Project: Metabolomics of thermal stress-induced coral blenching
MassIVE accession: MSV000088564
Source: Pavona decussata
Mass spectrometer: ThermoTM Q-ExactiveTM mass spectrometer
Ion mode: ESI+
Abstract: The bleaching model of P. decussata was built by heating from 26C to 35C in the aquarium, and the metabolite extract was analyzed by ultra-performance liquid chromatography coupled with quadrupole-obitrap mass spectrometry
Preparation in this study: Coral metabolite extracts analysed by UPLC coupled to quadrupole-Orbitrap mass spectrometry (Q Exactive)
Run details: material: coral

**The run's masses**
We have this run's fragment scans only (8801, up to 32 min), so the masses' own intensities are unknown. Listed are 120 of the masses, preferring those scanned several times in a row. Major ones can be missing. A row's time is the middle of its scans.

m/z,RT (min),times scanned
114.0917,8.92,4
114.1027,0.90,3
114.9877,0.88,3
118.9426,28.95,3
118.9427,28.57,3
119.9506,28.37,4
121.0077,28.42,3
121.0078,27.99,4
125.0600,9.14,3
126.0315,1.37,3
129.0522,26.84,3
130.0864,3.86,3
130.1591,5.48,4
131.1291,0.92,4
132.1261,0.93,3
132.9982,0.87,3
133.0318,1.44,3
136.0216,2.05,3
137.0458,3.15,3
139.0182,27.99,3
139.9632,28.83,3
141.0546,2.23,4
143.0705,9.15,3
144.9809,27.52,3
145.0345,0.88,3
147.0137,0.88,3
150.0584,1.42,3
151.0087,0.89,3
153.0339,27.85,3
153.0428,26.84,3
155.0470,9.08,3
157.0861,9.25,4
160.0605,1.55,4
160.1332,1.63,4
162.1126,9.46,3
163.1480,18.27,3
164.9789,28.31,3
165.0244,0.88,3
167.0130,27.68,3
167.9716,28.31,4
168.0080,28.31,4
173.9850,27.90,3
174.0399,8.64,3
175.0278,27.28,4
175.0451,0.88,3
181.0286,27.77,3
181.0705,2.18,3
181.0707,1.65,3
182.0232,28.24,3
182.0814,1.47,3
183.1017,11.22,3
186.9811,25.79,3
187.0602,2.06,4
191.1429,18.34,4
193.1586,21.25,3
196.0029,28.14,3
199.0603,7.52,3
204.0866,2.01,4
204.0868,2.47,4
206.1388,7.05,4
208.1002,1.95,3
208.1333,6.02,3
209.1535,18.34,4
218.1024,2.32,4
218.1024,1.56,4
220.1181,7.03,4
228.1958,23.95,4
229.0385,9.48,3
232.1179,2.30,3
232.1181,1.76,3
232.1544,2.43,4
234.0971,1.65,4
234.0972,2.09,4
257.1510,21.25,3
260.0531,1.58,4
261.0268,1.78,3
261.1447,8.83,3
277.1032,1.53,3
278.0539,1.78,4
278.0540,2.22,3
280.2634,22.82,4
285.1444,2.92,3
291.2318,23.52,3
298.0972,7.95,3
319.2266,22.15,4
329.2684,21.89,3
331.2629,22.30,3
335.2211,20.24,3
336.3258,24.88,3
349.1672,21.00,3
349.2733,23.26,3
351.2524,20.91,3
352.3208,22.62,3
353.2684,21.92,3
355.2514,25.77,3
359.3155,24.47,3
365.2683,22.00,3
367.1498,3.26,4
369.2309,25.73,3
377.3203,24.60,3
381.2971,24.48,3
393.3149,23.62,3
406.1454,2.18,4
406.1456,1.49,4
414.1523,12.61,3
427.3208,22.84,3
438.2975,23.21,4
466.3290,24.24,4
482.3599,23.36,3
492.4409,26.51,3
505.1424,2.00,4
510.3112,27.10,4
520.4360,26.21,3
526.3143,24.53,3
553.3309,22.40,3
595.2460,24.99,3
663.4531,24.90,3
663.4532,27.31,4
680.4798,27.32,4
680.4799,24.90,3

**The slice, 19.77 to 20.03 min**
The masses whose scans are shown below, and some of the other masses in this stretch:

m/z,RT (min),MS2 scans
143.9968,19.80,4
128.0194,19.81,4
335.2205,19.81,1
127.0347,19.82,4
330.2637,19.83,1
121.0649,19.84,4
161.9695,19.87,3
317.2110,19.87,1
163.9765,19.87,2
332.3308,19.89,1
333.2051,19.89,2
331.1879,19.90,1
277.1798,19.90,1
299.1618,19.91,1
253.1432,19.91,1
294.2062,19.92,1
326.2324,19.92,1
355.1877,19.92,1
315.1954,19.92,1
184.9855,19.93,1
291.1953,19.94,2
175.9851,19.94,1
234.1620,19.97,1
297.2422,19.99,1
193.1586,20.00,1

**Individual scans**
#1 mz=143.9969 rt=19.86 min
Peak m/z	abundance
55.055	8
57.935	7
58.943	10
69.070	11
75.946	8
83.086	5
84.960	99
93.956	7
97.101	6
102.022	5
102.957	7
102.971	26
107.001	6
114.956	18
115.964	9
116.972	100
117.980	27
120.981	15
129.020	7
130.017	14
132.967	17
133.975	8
Likely inorganic or metal-containing ion.

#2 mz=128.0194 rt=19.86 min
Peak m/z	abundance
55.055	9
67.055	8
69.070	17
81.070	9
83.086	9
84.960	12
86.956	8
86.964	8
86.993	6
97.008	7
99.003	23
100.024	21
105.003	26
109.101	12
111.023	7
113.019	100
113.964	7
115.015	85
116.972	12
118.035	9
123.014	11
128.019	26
Neutral losses: CO to 100.024.

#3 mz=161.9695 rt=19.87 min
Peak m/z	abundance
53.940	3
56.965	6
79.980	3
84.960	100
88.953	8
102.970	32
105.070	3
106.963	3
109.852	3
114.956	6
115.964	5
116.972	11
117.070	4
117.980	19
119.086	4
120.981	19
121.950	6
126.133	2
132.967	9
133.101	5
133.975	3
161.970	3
Likely inorganic or metal-containing ion.

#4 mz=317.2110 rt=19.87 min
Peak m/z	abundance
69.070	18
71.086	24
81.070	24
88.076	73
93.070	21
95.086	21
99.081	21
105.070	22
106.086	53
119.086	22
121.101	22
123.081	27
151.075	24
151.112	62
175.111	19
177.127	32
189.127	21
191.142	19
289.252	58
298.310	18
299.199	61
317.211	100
Low-mass fragments fit 151.112 C10H15O+, 123.081 C8H11O+, 121.101 C9H13+, 119.086 C9H11+, 106.086 C4H12NO2+, 105.070 C8H9+, 99.081 C6H11O+, 95.086 C7H11+, 93.070 C7H9+, 88.076 C4H10NO+, 81.070 C6H9+, 71.086 C5H11+, 69.070 C5H9+.

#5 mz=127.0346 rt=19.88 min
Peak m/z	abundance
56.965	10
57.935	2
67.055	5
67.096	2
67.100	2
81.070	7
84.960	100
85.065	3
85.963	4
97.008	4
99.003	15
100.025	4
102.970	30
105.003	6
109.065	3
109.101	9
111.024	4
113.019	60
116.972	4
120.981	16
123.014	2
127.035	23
Neutral losses: C2H4 to 99.003.

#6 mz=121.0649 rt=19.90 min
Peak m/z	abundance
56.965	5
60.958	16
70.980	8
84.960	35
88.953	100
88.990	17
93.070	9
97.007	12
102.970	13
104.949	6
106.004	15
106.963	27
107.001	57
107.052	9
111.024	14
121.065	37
Tentative composition C8H9O+. May be an in-source fragment. Much of the strong signal is not assigned to this ion.

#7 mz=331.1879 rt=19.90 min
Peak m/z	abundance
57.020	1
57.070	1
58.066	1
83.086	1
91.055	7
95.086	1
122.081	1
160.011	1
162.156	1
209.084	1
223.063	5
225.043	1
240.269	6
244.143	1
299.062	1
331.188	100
The ion is C18H28NaO4+. This ion alone may not settle the call.

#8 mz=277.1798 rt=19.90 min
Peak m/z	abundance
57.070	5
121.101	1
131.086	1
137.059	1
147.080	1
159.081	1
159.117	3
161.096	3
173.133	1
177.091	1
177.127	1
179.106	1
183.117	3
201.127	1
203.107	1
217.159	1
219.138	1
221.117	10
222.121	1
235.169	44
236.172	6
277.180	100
Ion C17H25O3+, likely [M+H]+ of C17H24O3; structure open.
Peaks:
- 57.070 C4H9+
- 159.117 C12H15+
- 161.096 C11H13O+
- 183.117 C14H15+
- 221.117 C13H17O3+
- 235.169 C15H23O2+
- 277.180 C17H25O3+ precursor
Possible structures for C17H24O3 [M+H]+ (probability):
- (2,6-ditert-butyl-4-formylphenyl) acetate, CC(=O)Oc1c(C(C)(C)C)cc(C=O)cc1C(C)(C)C (0.09)
- (3,6-ditert-butyl-2-formylphenyl) acetate, CC(=O)Oc1c(C(C)(C)C)ccc(C(C)(C)C)c1C=O (0.04)
- C=C1C(C2C(CCC(C)=O)C2(C)C)=CCC1OC(C)=O (0.04)
- something else (0.83)

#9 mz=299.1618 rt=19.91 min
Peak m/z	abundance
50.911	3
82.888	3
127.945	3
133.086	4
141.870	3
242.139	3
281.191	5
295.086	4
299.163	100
Comes out with scan 8, and together they fit one molecule, C17H24O3, as [M+H]+ there and [M+Na]+ here. The ion is then C17H24NaO3+.

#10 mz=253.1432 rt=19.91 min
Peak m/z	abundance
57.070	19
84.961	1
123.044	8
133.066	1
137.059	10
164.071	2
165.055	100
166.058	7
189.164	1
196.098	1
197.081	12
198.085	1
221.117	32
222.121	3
Ion C14H21O4+, likely [M+H]+ of C14H20O4; structure open.
Peaks:
- 57.070 C4H9+
- 123.044 C7H7O2+
- 137.059 C8H9O2+
- 165.055 C9H9O3+
- 197.081 C10H13O4+
- 221.117 C13H17O3+

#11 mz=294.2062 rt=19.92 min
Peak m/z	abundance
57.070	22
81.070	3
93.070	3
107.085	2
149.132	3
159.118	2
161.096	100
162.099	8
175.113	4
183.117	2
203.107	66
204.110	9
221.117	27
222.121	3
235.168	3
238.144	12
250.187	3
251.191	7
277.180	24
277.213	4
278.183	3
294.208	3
Appears at about the same time as scan 8, and the two masses fit one molecule, C17H24O3, as [M+H]+ there and [M+NH4]+ here. That would make the ion C17H28NO3+.
Peaks:
- 57.070 C4H9+
- 161.096 C11H13O+
- 221.117 C13H17O3+
- 238.144 C13H20NO3+
- 277.180 C17H25O3+
- 294.208 C17H28NO3+ precursor

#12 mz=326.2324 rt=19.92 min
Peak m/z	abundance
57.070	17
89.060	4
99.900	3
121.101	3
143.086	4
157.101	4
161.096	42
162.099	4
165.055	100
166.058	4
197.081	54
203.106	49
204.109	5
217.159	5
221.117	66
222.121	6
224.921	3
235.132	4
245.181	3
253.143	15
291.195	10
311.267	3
Ion C18H32NO4+, likely [M+NH4]+ of C18H28O4; structure open.
Peaks:
- 57.070 C4H9+
- 143.086 C11H11+
- 157.101 C12H13+
- 161.096 C11H13O+
- 165.055 C9H9O3+
- 197.081 C10H13O4+
- 217.159 C15H21O+
- 253.143 C14H21O4+

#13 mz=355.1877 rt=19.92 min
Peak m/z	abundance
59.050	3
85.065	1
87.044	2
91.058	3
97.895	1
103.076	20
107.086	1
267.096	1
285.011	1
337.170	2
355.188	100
Tentative composition C20H28NaO4+.
Peaks:
- 59.050 C3H7O+
- 85.065 C5H9O+
- 87.044 C4H7O2+
- 103.076 C5H11O2+
- 107.086 C8H11+
- 355.188 C20H28NaO4+ precursor

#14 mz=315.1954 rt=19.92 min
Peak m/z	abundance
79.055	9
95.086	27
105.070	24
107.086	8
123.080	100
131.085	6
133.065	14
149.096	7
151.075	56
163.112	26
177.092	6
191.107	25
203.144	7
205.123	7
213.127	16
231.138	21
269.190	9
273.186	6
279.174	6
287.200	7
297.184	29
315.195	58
The ion is C20H27O3+.
Peaks:
- 79.055 C6H7+
- 95.086 C7H11+
- 105.070 C8H9+
- 107.086 C8H11+
- 123.080 C8H11O+
- 131.085 C10H11+
- 133.065 C9H9O+
- 149.096 C10H13O+
- 151.075 C9H11O2+
- 163.112 C11H15O+
- 177.092 C11H13O2+
- 191.107 C12H15O2+
- 203.144 C14H19O+
- 205.123 C13H17O2+
- 213.127 C15H17O+
- 231.138 C15H19O2+
- 269.190 C19H25O+
- 273.186 C18H25O2+
- 297.184 C20H25O2+
- 315.195 C20H27O3+ precursor

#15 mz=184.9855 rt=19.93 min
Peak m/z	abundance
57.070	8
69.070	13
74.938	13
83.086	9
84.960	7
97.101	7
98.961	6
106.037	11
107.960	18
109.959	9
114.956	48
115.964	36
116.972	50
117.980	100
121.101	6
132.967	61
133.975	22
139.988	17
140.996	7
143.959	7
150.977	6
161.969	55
Likely inorganic or metal-containing ion.

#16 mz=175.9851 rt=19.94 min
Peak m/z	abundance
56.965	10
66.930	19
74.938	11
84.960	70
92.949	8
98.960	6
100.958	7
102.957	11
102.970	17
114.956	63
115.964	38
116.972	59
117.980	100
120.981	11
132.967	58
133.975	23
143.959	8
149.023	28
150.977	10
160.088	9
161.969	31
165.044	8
Likely inorganic or metal-containing ion.

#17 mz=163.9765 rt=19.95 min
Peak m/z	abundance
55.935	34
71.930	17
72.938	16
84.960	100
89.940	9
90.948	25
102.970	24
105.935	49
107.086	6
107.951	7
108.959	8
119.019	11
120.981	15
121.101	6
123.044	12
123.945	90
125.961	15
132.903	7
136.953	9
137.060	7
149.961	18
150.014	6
Likely inorganic or metal-containing ion.

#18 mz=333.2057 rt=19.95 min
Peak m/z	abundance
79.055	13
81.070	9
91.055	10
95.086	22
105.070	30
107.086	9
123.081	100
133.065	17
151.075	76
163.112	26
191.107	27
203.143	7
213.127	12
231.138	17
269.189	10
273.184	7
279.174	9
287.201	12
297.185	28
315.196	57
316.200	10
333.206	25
The ion is C20H29O4+.
Peaks:
- 79.055 C6H7+
- 81.070 C6H9+
- 91.055 C7H7+
- 95.086 C7H11+
- 105.070 C8H9+
- 107.086 C8H11+
- 123.081 C8H11O+
- 133.065 C9H9O+
- 151.075 C9H11O2+
- 163.112 C11H15O+
- 191.107 C12H15O2+
- 203.143 C14H19O+
- 213.127 C15H17O+
- 231.138 C15H19O2+
- 279.174 C20H23O+
- 287.201 C19H27O2+
- 297.185 C20H25O2+
- 315.196 C20H27O3+
- 333.206 C20H29O4+ precursor

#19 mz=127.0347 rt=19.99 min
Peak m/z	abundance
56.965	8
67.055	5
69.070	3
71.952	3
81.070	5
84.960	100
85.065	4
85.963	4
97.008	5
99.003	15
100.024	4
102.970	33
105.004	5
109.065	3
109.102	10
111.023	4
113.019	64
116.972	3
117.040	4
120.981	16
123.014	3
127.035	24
Neutral losses: C2H4 to 99.003. Low-mass fragments fit 67.055 C5H7+.

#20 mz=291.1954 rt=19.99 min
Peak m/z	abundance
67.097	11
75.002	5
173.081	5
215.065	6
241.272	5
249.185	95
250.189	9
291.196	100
Tentative composition C18H27O3+.
Peaks:
- 249.185 C16H25O2+
- 291.196 C18H27O3+ precursor
Possible structures for C18H26O3 [M+H]+ (probability):
- [3-ethyl-4-methoxy-5-(1-methylcyclohexyl)phenyl] acetate, CCc1cc(OC(C)=O)cc(C2(C)CCCCC2)c1OC (0.06)
- COc1cc(C)c(OC(C)=O)c2c1C(C)CCC2C(C)C (0.05)
- something else (0.89)

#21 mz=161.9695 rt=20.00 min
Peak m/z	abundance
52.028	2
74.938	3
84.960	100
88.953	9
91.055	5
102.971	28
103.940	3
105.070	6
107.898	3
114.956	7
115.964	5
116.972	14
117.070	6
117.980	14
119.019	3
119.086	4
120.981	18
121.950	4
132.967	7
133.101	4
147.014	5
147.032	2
Likely inorganic or metal-containing ion.

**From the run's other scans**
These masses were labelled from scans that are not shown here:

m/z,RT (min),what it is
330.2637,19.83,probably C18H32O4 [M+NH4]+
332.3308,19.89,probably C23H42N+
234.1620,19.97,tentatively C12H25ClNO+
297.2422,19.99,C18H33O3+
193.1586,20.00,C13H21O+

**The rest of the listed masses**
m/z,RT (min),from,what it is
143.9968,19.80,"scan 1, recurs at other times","probably an inorganic or metal-containing ion (perhaps background, or a peak's tail)"
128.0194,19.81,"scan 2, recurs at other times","not assigned (perhaps background, or a peak's tail)"
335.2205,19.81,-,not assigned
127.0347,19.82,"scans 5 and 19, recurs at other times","not assigned (perhaps background, or a peak's tail)"
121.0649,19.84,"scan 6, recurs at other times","tentatively C8H9O+ (the spectrum may be mixed) (perhaps background, or a peak's tail)"
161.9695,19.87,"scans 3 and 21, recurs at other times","probably an inorganic or metal-containing ion (perhaps background, or a peak's tail)"
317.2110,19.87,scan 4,not assigned
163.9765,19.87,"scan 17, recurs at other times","probably an inorganic or metal-containing ion (perhaps background, or a peak's tail)"
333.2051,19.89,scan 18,C20H29O4+
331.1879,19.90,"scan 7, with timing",probably [M+Na]+ of the molecule that gives 326.2324 (C18H28O4)
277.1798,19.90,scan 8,probably C17H24O3 [M+H]+
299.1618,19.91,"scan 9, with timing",probably [M+Na]+ of the molecule that gives 277.1798 (C17H24O3)
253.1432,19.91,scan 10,probably C14H20O4 [M+H]+
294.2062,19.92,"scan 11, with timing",probably [M+NH4]+ of the molecule that gives 277.1798 (C17H24O3)
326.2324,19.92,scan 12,probably C18H28O4 [M+NH4]+
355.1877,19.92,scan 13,tentatively C20H28NaO4+
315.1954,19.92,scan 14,C20H27O3+
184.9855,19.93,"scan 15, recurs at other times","probably an inorganic or metal-containing ion (perhaps background, or a peak's tail)"
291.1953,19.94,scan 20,tentatively C18H27O3+
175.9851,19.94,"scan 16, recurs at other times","probably an inorganic or metal-containing ion (perhaps background, or a peak's tail)"

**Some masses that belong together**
- At 19.90 min, 3 masses probably come from one molecule, C17H24O3: 277.1798 [M+H]+, 299.1618 [M+Na]+ and 294.2062 [M+NH4]+.
- At 19.92 min, 2 masses probably come from one molecule, C18H28O4: 326.2324 [M+NH4]+ and 331.1879 [M+Na]+.